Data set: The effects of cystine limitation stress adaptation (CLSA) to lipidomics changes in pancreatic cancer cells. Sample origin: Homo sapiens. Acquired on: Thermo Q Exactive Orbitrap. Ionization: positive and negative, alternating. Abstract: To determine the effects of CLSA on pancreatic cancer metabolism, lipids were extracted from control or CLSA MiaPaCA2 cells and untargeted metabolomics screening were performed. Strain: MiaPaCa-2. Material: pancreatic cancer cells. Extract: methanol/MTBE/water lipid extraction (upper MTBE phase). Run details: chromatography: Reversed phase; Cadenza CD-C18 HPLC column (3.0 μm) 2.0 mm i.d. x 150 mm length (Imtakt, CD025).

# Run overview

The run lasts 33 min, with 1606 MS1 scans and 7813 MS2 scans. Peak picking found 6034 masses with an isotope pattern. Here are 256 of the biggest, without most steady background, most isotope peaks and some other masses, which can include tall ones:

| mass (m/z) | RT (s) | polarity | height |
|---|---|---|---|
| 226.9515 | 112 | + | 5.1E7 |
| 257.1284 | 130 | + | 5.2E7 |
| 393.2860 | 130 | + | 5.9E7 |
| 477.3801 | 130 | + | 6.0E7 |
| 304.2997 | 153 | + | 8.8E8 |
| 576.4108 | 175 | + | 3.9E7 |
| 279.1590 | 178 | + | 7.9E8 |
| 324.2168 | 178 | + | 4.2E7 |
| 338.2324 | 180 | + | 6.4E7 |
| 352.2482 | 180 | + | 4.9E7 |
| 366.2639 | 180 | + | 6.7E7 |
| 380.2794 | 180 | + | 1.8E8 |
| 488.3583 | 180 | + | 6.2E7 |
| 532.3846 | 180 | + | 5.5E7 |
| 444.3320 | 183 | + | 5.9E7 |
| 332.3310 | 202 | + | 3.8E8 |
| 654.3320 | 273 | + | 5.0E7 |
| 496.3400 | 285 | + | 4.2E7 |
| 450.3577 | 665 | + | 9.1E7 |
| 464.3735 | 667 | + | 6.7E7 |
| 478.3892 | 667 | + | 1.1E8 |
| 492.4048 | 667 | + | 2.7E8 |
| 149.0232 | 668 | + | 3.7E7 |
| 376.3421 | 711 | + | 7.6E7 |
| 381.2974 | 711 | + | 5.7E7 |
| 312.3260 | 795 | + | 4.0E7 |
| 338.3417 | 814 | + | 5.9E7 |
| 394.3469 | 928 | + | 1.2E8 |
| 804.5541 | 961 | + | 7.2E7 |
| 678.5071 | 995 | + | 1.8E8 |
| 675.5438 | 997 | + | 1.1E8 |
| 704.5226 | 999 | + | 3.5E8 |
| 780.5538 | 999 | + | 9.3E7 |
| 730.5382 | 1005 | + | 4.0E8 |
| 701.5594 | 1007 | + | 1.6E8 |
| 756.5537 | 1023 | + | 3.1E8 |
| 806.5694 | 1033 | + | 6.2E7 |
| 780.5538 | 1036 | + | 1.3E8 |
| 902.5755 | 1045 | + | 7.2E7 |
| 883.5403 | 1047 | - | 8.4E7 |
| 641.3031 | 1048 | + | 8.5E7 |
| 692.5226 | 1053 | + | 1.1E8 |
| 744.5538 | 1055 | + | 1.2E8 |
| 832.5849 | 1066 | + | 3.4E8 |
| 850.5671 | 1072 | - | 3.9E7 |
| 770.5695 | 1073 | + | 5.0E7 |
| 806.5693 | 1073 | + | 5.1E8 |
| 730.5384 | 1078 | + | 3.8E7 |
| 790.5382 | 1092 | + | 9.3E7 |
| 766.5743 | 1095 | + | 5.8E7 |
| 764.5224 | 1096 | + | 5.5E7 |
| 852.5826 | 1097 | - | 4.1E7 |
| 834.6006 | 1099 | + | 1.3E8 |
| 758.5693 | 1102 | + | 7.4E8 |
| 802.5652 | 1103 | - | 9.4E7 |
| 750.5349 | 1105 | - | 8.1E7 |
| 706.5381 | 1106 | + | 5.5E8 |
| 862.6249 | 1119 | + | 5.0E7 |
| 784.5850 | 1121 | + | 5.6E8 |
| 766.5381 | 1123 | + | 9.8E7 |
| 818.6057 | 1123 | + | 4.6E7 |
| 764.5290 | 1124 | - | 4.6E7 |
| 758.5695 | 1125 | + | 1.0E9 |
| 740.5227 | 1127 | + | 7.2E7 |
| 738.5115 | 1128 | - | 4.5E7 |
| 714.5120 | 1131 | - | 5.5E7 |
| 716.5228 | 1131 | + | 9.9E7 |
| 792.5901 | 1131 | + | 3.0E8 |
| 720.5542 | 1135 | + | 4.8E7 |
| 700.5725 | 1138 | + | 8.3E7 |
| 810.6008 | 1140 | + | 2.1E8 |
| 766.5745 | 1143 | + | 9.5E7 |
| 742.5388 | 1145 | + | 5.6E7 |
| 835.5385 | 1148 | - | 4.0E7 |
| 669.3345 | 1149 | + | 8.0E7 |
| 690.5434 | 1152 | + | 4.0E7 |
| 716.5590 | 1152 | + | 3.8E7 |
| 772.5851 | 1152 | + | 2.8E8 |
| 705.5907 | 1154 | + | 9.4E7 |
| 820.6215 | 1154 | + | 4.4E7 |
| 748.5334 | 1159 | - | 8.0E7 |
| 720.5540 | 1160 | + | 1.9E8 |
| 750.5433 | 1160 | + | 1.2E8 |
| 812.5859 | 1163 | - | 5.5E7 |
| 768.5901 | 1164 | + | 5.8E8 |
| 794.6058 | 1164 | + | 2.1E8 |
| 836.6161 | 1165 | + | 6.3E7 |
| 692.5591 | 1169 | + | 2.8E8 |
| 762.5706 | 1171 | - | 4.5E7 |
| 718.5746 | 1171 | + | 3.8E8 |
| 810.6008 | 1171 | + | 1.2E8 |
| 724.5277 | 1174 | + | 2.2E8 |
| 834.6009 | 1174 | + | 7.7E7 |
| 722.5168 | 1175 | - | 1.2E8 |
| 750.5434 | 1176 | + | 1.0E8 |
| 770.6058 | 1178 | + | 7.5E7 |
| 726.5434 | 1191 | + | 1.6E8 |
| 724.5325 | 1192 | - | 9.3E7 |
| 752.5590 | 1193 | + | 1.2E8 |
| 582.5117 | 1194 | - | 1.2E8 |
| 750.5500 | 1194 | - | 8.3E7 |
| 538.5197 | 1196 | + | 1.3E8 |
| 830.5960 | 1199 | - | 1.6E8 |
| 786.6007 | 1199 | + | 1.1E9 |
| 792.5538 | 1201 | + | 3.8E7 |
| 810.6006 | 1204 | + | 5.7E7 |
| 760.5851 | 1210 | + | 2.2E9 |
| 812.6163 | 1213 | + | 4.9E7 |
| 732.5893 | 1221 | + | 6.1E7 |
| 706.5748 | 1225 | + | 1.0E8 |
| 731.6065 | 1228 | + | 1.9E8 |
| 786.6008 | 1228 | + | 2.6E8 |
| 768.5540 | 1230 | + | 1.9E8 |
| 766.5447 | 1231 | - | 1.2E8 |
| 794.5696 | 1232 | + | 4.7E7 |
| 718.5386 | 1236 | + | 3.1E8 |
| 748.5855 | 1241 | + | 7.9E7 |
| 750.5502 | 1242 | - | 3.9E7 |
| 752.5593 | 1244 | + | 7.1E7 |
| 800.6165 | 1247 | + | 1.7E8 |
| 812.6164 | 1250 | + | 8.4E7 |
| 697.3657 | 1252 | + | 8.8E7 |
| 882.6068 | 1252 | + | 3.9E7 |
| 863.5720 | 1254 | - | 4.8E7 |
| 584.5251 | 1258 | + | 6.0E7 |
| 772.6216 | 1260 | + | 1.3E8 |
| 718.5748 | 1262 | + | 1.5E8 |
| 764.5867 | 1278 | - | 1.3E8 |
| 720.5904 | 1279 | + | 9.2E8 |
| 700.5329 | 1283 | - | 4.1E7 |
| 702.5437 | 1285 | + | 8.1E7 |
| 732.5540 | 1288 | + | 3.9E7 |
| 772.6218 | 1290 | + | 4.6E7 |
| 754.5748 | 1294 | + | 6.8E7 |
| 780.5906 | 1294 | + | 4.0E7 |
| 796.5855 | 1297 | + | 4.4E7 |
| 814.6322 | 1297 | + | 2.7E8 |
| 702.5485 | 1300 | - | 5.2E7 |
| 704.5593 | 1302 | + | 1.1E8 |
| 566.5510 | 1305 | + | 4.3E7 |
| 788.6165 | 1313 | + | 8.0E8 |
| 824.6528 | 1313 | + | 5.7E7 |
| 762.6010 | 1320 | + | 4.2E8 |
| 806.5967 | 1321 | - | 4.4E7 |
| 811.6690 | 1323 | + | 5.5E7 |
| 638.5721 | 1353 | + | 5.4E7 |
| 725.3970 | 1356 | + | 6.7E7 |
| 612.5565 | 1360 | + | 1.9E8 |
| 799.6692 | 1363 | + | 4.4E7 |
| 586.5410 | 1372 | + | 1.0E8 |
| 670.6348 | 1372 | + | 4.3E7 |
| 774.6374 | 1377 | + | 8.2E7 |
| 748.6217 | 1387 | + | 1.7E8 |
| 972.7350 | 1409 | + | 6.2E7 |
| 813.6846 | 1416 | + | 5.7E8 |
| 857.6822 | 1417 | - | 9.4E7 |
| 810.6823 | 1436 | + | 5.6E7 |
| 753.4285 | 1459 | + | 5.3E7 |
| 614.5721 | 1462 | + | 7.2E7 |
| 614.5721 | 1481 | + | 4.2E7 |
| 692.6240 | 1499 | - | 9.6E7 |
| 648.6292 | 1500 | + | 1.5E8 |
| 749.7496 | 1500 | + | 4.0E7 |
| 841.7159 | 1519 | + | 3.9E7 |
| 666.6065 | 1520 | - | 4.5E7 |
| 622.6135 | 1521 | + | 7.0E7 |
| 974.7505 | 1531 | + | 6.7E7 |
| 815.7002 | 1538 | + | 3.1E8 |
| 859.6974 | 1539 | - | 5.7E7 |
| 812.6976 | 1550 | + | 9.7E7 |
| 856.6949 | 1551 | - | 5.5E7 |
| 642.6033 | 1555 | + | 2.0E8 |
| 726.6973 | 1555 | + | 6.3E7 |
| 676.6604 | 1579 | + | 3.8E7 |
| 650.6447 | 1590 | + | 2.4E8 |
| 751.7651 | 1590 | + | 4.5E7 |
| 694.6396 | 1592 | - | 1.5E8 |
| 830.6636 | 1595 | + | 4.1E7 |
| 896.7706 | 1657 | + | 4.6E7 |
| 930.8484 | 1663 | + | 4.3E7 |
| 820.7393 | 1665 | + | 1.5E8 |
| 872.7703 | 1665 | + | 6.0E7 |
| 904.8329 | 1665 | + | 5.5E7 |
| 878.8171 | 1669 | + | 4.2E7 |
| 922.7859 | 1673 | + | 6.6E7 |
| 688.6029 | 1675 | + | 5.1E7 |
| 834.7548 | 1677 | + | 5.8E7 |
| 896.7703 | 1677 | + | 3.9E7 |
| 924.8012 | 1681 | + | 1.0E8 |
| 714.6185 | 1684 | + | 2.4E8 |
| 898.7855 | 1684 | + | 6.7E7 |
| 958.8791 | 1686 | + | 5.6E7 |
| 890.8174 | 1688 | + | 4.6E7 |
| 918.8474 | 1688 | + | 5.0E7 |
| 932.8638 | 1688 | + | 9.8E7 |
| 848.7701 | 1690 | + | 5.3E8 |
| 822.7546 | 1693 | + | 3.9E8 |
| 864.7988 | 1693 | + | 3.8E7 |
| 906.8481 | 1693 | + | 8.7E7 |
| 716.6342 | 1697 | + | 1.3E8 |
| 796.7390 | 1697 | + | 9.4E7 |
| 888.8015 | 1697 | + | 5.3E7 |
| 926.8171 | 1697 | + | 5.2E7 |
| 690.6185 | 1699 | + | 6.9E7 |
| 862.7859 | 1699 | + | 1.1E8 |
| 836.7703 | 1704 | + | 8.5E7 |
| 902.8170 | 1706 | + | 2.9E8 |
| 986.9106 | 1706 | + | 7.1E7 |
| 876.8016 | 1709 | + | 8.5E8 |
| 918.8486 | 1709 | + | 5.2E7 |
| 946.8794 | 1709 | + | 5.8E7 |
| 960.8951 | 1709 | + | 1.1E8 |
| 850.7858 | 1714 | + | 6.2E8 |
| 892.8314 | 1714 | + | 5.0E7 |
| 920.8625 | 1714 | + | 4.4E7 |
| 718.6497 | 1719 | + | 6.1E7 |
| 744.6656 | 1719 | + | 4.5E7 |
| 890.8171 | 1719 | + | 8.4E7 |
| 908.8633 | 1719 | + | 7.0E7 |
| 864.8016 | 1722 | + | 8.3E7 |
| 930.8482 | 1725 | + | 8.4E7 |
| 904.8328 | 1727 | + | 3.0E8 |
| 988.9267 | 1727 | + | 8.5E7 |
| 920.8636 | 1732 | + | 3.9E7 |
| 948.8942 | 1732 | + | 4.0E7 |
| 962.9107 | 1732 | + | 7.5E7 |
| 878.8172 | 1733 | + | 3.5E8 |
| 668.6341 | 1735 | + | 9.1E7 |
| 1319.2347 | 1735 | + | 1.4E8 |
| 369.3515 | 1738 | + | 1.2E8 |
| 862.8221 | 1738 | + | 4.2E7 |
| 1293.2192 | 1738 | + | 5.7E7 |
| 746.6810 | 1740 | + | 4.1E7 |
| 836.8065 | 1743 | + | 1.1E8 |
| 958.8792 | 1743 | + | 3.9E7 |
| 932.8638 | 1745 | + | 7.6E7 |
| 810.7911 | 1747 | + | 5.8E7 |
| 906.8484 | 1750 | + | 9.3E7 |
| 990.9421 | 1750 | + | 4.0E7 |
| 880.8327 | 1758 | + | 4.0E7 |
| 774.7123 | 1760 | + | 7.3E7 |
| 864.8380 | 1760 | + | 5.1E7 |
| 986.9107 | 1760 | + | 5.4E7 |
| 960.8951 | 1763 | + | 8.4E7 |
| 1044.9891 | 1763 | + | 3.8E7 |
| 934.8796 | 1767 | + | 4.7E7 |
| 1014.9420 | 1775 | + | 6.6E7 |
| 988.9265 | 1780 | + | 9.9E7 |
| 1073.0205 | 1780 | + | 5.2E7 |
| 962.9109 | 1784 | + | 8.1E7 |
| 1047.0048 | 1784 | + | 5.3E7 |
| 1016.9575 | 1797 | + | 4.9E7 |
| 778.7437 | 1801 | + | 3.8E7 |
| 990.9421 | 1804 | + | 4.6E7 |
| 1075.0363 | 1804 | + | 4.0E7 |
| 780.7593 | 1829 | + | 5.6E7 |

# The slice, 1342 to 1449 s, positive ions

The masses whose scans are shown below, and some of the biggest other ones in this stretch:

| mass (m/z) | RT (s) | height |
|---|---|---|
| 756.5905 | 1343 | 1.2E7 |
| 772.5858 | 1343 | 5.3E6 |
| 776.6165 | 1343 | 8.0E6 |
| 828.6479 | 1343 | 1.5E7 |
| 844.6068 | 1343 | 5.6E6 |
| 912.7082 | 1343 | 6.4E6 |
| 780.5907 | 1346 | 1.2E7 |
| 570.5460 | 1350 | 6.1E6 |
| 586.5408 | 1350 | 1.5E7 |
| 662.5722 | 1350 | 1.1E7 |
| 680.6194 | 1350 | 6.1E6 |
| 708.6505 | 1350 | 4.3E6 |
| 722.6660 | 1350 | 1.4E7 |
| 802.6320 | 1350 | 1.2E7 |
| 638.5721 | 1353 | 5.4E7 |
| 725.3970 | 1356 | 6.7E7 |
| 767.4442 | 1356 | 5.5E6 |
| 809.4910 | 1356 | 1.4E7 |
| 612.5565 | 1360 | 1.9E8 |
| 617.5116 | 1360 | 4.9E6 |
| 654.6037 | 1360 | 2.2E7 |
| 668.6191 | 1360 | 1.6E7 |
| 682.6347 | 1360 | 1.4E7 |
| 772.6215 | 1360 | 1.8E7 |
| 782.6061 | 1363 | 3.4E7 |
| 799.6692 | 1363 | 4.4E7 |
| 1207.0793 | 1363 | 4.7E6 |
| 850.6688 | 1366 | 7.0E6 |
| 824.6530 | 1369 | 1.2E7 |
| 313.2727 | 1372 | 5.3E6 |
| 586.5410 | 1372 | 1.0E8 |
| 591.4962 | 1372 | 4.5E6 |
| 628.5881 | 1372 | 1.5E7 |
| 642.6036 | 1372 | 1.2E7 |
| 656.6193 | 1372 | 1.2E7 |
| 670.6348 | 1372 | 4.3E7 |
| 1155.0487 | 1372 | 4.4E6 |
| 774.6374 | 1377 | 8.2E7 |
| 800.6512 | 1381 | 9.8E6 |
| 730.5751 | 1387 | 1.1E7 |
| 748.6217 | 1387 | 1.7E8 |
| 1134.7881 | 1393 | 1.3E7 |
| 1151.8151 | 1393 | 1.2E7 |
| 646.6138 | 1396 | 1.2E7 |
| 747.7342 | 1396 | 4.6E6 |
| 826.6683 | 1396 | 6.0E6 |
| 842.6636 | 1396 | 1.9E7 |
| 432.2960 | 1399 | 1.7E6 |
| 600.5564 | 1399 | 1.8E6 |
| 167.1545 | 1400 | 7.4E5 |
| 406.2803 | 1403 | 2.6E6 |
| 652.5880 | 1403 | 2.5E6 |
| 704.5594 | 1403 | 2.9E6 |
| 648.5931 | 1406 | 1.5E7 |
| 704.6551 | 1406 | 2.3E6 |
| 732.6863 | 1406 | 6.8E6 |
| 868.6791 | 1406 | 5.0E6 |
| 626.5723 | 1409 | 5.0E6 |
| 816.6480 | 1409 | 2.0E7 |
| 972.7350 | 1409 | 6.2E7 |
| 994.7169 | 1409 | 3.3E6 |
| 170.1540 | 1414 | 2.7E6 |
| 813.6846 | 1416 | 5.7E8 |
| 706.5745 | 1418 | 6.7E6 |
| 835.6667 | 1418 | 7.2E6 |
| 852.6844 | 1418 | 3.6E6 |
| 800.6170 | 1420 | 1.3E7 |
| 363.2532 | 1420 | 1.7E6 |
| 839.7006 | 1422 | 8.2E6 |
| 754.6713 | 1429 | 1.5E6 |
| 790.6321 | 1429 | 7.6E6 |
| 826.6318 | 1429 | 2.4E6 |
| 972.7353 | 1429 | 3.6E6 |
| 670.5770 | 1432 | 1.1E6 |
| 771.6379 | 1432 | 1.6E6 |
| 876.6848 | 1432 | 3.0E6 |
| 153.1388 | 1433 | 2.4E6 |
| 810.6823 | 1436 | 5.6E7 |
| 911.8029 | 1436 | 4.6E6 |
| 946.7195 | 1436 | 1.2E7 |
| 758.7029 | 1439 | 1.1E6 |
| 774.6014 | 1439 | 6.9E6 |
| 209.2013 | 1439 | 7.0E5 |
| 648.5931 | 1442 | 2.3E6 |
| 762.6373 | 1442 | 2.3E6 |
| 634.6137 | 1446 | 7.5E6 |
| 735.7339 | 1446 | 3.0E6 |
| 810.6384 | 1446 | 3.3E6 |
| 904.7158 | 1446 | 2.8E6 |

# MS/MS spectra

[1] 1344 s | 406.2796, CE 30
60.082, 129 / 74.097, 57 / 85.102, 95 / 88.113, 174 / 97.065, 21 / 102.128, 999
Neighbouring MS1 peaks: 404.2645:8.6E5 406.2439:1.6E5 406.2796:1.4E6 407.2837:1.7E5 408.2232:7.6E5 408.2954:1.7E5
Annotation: Fragments with one fitting formula: 102.128 C6H16N+, 88.113 C5H14N+, 85.102 C6H13+. Ranked ion formulas (unconfirmed): C20H40NO7+, score 0.87.

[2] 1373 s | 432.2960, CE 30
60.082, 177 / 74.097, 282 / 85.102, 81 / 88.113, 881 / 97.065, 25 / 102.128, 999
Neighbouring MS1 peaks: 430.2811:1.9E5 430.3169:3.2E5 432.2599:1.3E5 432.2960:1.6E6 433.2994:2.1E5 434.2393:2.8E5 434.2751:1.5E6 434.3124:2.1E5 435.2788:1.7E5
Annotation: Tentative composition C22H42NO7+.
Assigned peaks: 85.102 C6H13+

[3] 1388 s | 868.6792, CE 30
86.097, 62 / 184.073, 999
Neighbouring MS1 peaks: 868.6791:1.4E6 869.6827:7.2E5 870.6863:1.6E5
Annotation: Ion C50H95NO8P+, likely [M+H]+ of C50H94NO8P; structure open.
Assigned peaks: 86.097 C5H12N+ | 184.073 C5H15NO4P+

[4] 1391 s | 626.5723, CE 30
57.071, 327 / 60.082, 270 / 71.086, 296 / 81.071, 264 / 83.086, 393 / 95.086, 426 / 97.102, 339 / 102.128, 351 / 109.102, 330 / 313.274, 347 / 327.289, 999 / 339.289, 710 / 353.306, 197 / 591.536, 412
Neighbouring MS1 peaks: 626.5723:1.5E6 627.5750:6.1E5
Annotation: Ion formula C38H76NO5+; adduct and structure open.
Assigned peaks: 57.071 C4H9+ | 71.086 C5H11+ | 81.071 C6H9+ | 83.086 C6H11+ | 95.086 C7H11+ | 97.102 C7H13+ | 109.102 C8H13+ | 313.274 C19H37O3+ | 327.289 C20H39O3+ | 339.289 C21H39O3+ | 353.306 C22H41O3+ | 591.536 C38H71O4+ loss of H2O + NH3

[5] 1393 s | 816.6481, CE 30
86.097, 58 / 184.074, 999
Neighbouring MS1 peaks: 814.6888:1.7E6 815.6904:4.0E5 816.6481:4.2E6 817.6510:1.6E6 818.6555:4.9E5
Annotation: Ion C46H91NO8P+, likely [M+H]+ of C46H90NO8P; structure open. Class: Glycerophospholipids.
Assigned peaks: 86.097 C5H12N+ | 184.074 C5H15NO4P+

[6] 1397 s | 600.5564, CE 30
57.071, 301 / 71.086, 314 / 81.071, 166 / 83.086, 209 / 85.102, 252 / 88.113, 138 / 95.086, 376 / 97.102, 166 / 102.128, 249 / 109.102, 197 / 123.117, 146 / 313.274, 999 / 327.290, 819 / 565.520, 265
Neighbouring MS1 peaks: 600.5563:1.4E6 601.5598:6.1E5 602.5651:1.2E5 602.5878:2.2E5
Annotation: Ion formula C36H74NO5+; adduct and structure open. Class: Glycerolipids.
Assigned peaks: 57.071 C4H9+ | 71.086 C5H11+ | 81.071 C6H9+ | 83.086 C6H11+ | 85.102 C6H13+ | 95.086 C7H11+ | 97.102 C7H13+ | 109.102 C8H13+ | 123.117 C9H15+ | 313.274 C19H37O3+ | 327.290 C20H39O3+ | 565.520 C36H69O4+ loss of H2O + NH3

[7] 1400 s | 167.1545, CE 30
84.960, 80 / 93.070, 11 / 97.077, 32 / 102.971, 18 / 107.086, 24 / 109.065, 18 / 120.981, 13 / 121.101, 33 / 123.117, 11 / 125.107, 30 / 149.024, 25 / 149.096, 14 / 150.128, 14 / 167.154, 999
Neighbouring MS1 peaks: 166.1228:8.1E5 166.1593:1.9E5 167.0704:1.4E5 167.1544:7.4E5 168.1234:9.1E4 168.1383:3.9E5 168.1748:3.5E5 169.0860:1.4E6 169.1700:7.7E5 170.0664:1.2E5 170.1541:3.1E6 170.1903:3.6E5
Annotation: Tentative composition C10H19N2+.

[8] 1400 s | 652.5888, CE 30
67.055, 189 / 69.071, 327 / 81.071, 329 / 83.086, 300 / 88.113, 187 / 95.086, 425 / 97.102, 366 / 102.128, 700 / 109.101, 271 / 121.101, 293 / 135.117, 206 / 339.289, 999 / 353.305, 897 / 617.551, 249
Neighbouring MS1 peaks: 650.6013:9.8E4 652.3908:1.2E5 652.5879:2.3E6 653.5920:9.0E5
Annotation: Ion formula C40H78NO5+; adduct and structure open.
Assigned peaks: 67.055 C5H7+ | 69.071 C5H9+ | 81.071 C6H9+ | 83.086 C6H11+ | 95.086 C7H11+ | 97.102 C7H13+ | 109.101 C8H13+ | 121.101 C9H13+ | 135.117 C10H15+ | 339.289 C21H39O3+ | 353.305 C22H41O3+ | 617.551 C40H73O4+ loss of H2O + NH3

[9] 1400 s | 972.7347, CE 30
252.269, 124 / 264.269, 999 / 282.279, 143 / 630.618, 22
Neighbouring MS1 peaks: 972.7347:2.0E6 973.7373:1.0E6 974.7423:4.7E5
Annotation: Ion C54H102NO13+, likely [M+H]+ of C54H101NO13; structure open.
Assigned peaks: 252.269 C17H34N+ | 264.269 C18H34N+ | 282.279 C18H36NO+

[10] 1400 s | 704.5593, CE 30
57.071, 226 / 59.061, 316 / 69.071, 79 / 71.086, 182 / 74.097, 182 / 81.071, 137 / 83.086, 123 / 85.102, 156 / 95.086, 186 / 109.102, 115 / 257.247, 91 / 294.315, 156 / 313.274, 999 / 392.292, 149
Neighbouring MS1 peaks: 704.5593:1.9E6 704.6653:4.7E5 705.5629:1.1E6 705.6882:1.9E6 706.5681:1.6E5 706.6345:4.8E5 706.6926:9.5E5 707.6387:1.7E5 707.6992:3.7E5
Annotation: [M+H]+ of PE O-34:1, C39H78NO7P.
Assigned peaks: 57.071 C4H9+ | 69.071 C5H9+ | 71.086 C5H11+ | 74.097 C4H12N+ | 81.071 C6H9+ | 83.086 C6H11+ | 85.102 C6H13+ | 95.086 C7H11+ | 109.102 C8H13+ | 257.247 C16H33O2+ | 294.315 C20H40N+ | 313.274 C19H37O3+ | 392.292 C20H43NO4P+

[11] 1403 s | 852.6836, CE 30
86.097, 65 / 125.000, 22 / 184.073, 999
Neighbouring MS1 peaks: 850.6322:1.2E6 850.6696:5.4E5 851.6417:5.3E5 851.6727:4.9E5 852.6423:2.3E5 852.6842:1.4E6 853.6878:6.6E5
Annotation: ether phosphatidylcholine; PC O-42:4; C50H94NO7P; [M+H]+.
Assigned peaks: 86.097 C5H12N+ | 184.073 C5H15NO4P+

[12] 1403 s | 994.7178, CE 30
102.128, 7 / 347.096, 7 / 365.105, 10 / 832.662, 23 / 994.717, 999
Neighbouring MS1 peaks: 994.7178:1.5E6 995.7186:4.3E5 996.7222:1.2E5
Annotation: Comes out with scan 9, and the two masses fit one molecule, C54H101NO13, as [M+H]+ there and [M+Na]+ here. The ion is then C54H101NNaO13+.
Assigned peaks: 102.128 C6H16N+ | 347.096 C12H20NaO10+ | 832.662 C48H91NNaO8+ loss of C6H10O5 | 994.717 C54H101NNaO13+ (precursor)

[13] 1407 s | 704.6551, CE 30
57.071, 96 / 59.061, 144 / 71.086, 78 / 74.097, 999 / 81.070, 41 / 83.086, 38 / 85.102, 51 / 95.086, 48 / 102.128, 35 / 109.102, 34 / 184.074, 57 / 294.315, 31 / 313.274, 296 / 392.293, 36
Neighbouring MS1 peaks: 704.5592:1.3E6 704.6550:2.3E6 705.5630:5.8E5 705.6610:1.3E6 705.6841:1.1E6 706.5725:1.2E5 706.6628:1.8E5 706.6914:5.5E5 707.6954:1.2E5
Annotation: Ranked ion formulas (unconfirmed): C45H86NO4+, score 0.81. Assuming C45H86NO4+: fragments: 313.274 C19H37O3+, 95.086 C7H11+, 85.102 C6H13+, 81.070 C6H9+, 71.086 C5H11+, 57.071 C4H9+.

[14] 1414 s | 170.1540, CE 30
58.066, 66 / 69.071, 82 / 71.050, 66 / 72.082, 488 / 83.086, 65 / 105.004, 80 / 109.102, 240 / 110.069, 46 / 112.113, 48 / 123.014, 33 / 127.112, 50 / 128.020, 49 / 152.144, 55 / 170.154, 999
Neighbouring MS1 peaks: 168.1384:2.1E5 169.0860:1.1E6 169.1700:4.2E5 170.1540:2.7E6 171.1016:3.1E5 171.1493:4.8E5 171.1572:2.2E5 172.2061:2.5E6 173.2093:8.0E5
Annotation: Ion C10H20NO+, likely [M+H]+ of C10H19NO; structure open.
Assigned peaks: 58.066 C3H8N+ loss of C7H12O | 69.071 C5H9+ loss of C5H11NO | 71.050 C4H7O+ loss of C6H13N | 72.082 C4H10N+ loss of C6H10O | 83.086 C6H11+ loss of C4H9NO | 109.102 C8H13+ loss of C2H7NO | 112.113 C7H14N+ loss of C3H6O | 127.112 C8H15O+ loss of C2H5N | 152.144 C10H18N+ loss of H2O | 170.154 C10H20NO+ (precursor)

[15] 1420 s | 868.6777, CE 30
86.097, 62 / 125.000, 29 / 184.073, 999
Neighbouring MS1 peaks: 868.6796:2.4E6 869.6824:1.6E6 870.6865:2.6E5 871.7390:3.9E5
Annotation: Ion C50H95NO8P+, likely [M+H]+ of C50H94NO8P; structure open. Class: Glycerophospholipids.
Assigned peaks: 86.097 C5H12N+ | 184.073 C5H15NO4P+

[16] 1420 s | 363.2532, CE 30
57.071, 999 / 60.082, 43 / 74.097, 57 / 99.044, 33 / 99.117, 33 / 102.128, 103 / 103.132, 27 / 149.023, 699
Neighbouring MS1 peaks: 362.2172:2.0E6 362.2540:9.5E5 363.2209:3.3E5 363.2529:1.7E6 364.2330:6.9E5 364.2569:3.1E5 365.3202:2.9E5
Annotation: Fragments with one fitting formula: 102.128 C6H16N+, 74.097 C4H12N+.

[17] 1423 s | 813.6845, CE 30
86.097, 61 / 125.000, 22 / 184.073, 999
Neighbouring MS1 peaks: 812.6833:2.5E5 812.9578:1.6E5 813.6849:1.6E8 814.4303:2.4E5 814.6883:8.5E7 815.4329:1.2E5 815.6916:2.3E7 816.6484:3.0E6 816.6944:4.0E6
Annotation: Level 3: SM 42:2;O2 | C47H93N2O6P | [M+H]+.
Assigned peaks: 86.097 C5H12N+ | 184.073 C5H15NO4P+

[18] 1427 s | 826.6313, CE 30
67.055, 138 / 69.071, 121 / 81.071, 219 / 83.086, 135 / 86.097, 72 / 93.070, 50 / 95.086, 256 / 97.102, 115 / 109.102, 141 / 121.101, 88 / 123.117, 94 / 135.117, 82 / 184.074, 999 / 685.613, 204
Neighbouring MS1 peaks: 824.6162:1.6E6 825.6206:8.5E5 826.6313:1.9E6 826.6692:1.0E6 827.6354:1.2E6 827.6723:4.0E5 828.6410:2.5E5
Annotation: Ion formula C47H89NO8P+; adduct and structure open. Class: Glycerophospholipids.
Assigned peaks: 67.055 C5H7+ | 69.071 C5H9+ | 81.071 C6H9+ | 83.086 C6H11+ | 86.097 C5H12N+ | 93.070 C7H9+ | 95.086 C7H11+ | 97.102 C7H13+ | 109.102 C8H13+ | 121.101 C9H13+ | 123.117 C9H15+ | 135.117 C10H15+ | 184.074 C5H15NO4P+ | 685.613 C45H81O4+ loss of C2H8NO4P

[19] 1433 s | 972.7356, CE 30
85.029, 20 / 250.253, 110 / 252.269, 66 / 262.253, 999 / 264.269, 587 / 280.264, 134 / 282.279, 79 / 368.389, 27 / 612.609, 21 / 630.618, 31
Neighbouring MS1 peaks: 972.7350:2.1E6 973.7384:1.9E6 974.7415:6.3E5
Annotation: A weak lead: Hex2Cer 42:2;O2, C54H101NO13, [M+H]+.
Assigned peaks: 250.253 C17H32N+ | 252.269 C17H34N+ | 262.253 C18H32N+ | 264.269 C18H34N+ | 280.264 C18H34NO+ | 282.279 C18H36NO+

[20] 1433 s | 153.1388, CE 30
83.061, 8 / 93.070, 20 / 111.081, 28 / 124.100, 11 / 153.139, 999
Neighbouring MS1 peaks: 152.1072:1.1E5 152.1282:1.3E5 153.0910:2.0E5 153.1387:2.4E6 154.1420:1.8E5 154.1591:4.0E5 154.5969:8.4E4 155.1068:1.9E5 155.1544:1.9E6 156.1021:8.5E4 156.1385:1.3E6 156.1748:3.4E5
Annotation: Tentative composition C9H17N2+.
Assigned peaks: 83.061 C4H7N2+ loss of C5H10 | 93.070 C7H9+ loss of C2H8N2 | 153.139 C9H17N2+ (precursor)

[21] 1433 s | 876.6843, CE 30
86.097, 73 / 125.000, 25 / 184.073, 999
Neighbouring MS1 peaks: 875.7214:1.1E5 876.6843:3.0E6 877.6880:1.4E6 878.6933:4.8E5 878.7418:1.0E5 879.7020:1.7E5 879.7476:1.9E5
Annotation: Probably PC O-44:6, C52H94NO7P, as [M+H]+.
Assigned peaks: 86.097 C5H12N+ | 184.073 C5H15NO4P+

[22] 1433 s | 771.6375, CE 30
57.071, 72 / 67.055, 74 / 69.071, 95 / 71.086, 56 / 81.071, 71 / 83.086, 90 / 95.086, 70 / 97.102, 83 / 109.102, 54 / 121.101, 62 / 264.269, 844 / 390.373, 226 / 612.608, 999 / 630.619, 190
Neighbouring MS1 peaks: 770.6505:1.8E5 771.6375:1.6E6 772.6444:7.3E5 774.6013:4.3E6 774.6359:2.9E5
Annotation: Losses from the precursor: C2H8NO4P to 630.619. Fragments with one fitting formula: 121.101 C9H13+, 109.102 C8H13+, 97.102 C7H13+, 95.086 C7H11+, 83.086 C6H11+, 81.071 C6H9+.

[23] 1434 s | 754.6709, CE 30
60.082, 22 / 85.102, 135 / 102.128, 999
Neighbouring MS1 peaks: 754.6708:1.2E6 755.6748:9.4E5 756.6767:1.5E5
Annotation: Fragments with one fitting formula: 102.128 C6H16N+, 85.102 C6H13+. Ranked ion formulas (unconfirmed): C49H88NO4+, score 0.82.

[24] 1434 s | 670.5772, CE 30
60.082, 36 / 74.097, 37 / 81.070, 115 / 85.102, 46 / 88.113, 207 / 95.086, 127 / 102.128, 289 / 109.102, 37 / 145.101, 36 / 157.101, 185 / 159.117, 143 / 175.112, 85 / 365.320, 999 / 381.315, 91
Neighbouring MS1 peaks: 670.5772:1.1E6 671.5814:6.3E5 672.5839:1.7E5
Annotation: Ranked ion formulas (unconfirmed): C43H76NO4+, score 0.89. Assuming C43H76NO4+: peaks explained: 381.315 C27H41O+, 365.320 C27H41+, 175.112 C12H15O+, 159.117 C12H15+, 157.101 C12H13+, 95.086 C7H11+, 85.102 C6H13+, 81.070 C6H9+.

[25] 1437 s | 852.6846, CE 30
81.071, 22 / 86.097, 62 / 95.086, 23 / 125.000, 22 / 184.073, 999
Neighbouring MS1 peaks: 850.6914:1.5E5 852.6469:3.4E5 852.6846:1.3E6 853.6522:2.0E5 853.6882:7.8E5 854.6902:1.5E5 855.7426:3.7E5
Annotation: Level 3: PC O-42:4 | C50H94NO7P | [M+H]+. Sum composition; the individual chains are not resolved.
Assigned peaks: 86.097 C5H12N+ | 184.073 C5H15NO4P+

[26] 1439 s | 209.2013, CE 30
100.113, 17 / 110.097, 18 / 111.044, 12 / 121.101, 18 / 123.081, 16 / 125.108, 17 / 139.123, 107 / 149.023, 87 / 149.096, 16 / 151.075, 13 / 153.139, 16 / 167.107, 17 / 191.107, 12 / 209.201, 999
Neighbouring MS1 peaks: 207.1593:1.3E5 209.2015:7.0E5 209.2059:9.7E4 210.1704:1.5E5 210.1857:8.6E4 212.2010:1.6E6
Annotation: Tentative composition C13H25N2+.
Assigned peaks: 100.113 C6H14N+ loss of C7H11N | 110.097 C7H12N+ loss of C6H13N | 121.101 C9H13+ loss of C4H12N2 | 125.108 C7H13N2+ loss of C6H12 | 139.123 C8H15N2+ loss of C5H10 | 153.139 C9H17N2+ loss of C4H8 | 209.201 C13H25N2+ (precursor)

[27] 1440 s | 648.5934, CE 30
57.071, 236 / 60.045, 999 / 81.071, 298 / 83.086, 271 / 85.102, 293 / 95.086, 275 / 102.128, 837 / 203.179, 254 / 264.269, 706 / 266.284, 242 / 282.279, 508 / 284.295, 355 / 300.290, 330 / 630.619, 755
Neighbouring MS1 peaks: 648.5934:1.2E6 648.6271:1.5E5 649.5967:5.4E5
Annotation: Fragments with one fitting formula: 102.128 C6H16N+, 95.086 C7H11+, 85.102 C6H13+, 83.086 C6H11+, 81.071 C6H9+.

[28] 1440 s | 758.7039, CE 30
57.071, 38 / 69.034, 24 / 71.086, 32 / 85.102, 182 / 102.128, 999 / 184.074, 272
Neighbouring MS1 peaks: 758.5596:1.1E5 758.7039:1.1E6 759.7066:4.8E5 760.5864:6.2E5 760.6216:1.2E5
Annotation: Fragments with one fitting formula: 102.128 C6H16N+, 85.102 C6H13+. Ranked ion formulas (unconfirmed): C49H92NO4+, score 0.66.

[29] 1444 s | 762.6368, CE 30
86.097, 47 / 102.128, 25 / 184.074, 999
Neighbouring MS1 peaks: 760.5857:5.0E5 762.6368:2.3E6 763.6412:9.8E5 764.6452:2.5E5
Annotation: ether phosphatidylcholine; PC O-35:0; C43H88NO7P; [M+H]+. Sum composition; the individual chains are not resolved.
Assigned peaks: 86.097 C5H12N+ | 184.074 C5H15NO4P+

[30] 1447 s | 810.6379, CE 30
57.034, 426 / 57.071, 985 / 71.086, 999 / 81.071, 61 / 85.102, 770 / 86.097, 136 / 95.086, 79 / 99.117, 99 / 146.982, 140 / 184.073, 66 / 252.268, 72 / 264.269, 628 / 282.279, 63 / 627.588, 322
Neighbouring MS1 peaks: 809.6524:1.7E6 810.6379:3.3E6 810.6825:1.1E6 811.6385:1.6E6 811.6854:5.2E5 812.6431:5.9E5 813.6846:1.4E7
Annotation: Fragments with one fitting formula: 99.117 C7H15+, 95.086 C7H11+, 86.097 C5H12N+, 85.102 C6H13+, 81.071 C6H9+, 71.086 C5H11+.

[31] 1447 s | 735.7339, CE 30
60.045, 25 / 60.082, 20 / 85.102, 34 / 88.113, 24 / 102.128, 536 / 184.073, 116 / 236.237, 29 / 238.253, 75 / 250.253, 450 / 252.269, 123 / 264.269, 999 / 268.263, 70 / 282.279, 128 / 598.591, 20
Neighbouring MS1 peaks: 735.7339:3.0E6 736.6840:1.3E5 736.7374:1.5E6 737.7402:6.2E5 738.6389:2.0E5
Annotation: Ion C47H95N2O3+, likely [M+NH4]+ of C47H91NO3; structure open. This scan alone may not settle the call.
Assigned peaks: 102.128 C6H16N+ | 238.253 C16H32N+ | 250.253 C17H32N+ | 252.269 C17H34N+ | 264.269 C18H34N+ | 268.263 C17H34NO+ | 282.279 C18H36NO+

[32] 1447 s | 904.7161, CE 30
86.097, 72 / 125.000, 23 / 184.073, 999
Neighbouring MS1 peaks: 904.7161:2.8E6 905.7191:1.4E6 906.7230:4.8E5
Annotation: Ion C54H99NO7P+, likely [M+H]+ of C54H98NO7P; structure open.
Assigned peaks: 86.097 C5H12N+ | 184.073 C5H15NO4P+

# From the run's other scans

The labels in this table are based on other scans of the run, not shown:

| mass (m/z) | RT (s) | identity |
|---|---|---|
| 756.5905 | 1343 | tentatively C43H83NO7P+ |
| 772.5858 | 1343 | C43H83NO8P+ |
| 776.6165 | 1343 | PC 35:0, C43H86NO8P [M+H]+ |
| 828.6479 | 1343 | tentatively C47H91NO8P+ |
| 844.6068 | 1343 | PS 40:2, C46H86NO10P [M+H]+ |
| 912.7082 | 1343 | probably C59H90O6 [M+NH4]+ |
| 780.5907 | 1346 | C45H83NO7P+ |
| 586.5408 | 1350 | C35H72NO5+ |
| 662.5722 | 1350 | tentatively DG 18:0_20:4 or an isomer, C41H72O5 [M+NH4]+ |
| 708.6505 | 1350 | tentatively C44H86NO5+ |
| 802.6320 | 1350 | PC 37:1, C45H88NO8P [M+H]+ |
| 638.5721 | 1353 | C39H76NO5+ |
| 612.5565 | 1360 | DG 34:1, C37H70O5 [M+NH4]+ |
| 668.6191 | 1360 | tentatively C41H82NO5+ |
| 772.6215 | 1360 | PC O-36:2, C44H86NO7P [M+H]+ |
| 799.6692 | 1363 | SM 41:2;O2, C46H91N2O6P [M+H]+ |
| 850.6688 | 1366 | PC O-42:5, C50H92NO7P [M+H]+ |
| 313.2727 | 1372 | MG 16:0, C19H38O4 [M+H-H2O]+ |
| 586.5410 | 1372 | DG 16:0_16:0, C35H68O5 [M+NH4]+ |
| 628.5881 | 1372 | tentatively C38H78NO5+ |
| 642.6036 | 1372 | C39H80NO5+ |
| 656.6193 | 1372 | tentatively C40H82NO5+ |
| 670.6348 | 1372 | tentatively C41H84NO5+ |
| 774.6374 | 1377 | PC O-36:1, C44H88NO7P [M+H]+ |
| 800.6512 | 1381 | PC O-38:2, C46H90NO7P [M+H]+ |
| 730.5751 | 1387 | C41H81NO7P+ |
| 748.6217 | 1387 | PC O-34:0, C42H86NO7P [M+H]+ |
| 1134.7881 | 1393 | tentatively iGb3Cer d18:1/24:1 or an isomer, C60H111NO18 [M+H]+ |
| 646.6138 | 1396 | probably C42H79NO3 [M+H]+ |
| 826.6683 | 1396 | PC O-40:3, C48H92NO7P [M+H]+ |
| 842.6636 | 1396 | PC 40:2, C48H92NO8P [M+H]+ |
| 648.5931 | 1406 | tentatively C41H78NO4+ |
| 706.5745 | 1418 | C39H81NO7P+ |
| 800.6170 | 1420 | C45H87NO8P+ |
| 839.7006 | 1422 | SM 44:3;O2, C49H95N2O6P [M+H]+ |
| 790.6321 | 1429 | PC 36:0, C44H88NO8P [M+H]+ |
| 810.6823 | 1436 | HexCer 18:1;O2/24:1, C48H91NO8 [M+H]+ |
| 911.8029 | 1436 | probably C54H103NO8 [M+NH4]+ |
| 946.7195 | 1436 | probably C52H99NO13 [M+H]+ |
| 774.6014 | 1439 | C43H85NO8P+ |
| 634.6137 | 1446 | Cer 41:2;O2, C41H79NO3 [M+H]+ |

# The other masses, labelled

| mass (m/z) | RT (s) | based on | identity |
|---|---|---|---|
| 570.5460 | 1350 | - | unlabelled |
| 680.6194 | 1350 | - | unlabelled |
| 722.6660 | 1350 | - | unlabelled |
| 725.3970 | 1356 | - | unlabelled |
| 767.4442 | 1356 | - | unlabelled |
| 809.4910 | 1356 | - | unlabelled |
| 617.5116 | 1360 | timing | probably [M+Na]+ of the molecule that gives 612.5565 (DG 34:1) |
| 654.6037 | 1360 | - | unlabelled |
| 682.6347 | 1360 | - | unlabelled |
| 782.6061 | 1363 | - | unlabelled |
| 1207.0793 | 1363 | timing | probably [2M+NH4]+ of the molecule that gives 612.5565 (DG 34:1) |
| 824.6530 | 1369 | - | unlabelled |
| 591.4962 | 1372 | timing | probably [M+Na]+ of the molecule that gives 586.5410 (DG 16:0_16:0) |
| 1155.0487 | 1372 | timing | probably [2M+NH4]+ of the molecule that gives 586.5410 (DG 16:0_16:0) |
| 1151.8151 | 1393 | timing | probably [M+NH4]+ of the molecule that gives 1134.7881 (tentatively iGb3Cer d18:1/24:1 or an isomer) |
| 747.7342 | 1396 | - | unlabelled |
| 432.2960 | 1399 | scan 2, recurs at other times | tentatively C22H42NO7+ (perhaps background, or a peak's tail) |
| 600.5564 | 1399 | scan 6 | C36H74NO5+ |
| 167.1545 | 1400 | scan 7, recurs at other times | tentatively C10H19N2+ (perhaps background, or a peak's tail) |
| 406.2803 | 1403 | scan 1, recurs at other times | unlabelled (perhaps background, or a peak's tail) |
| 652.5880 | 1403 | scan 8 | C40H78NO5+ |
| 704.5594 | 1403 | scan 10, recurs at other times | PE O-34:1, C39H78NO7P [M+H]+ (perhaps background, or a peak's tail) |
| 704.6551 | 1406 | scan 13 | unlabelled |
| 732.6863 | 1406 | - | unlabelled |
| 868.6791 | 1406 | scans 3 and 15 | probably C50H94NO8P [M+H]+ |
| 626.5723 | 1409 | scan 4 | C38H76NO5+ |
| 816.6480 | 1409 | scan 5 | probably C46H90NO8P [M+H]+ |
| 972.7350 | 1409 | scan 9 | probably C54H101NO13 [M+H]+ |
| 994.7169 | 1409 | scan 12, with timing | probably [M+Na]+ of the molecule that gives 972.7350 (C54H101NO13) |
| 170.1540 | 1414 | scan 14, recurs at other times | probably C10H19NO [M+H]+ (perhaps background, or a peak's tail) |
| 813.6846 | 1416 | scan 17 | SM 42:2;O2, C47H93N2O6P [M+H]+ |
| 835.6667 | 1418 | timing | probably [M+Na]+ of the molecule that gives 813.6846 (SM 42:2;O2) |
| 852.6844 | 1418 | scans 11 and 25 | PC O-42:4, C50H94NO7P [M+H]+ |
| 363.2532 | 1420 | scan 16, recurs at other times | unlabelled (perhaps background, or a peak's tail) |
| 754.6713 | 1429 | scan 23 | unlabelled |
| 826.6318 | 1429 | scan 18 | C47H89NO8P+ |
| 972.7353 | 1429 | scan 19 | tentatively Hex2Cer 42:2;O2, C54H101NO13 [M+H]+ |
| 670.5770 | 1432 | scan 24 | unlabelled |
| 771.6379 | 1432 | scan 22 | unlabelled |
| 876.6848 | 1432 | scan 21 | likely PC O-44:6, C52H94NO7P [M+H]+ |
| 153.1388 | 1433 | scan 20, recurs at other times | tentatively C9H17N2+ (perhaps background, or a peak's tail) |
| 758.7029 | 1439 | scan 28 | unlabelled |
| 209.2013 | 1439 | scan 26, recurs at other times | tentatively C13H25N2+ (perhaps background, or a peak's tail) |
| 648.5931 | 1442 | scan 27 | unlabelled |
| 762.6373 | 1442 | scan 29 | PC O-35:0, C43H88NO7P [M+H]+ |
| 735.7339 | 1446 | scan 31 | probably C47H91NO3 [M+NH4]+ |
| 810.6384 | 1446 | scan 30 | unlabelled |
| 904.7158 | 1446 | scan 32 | probably C54H98NO7P [M+H]+ |

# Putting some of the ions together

- At 1360 s, 3 masses probably come from one molecule, DG 34:1 (C37H70O5): 612.5565 [M+NH4]+, 617.5116 [M+Na]+ and 1207.0793 [2M+NH4]+.
- At 1372 s, 3 masses probably come from one molecule, DG 16:0_16:0 (C35H68O5): 586.5410 [M+NH4]+, 591.4962 [M+Na]+ and 1155.0487 [2M+NH4]+.
- At 1393 s, 2 masses probably come from one molecule, tentatively iGb3Cer d18:1/24:1 or an isomer (C60H111NO18): 1134.7881 [M+H]+ and 1151.8151 [M+NH4]+.
- At 1409 s, 2 masses probably come from one molecule, C54H101NO13: 972.7350 [M+H]+ and 994.7169 [M+Na]+.
- At 1416 s, 2 masses probably come from one molecule, SM 42:2;O2 (C47H93N2O6P): 813.6846 [M+H]+ and 835.6667 [M+Na]+.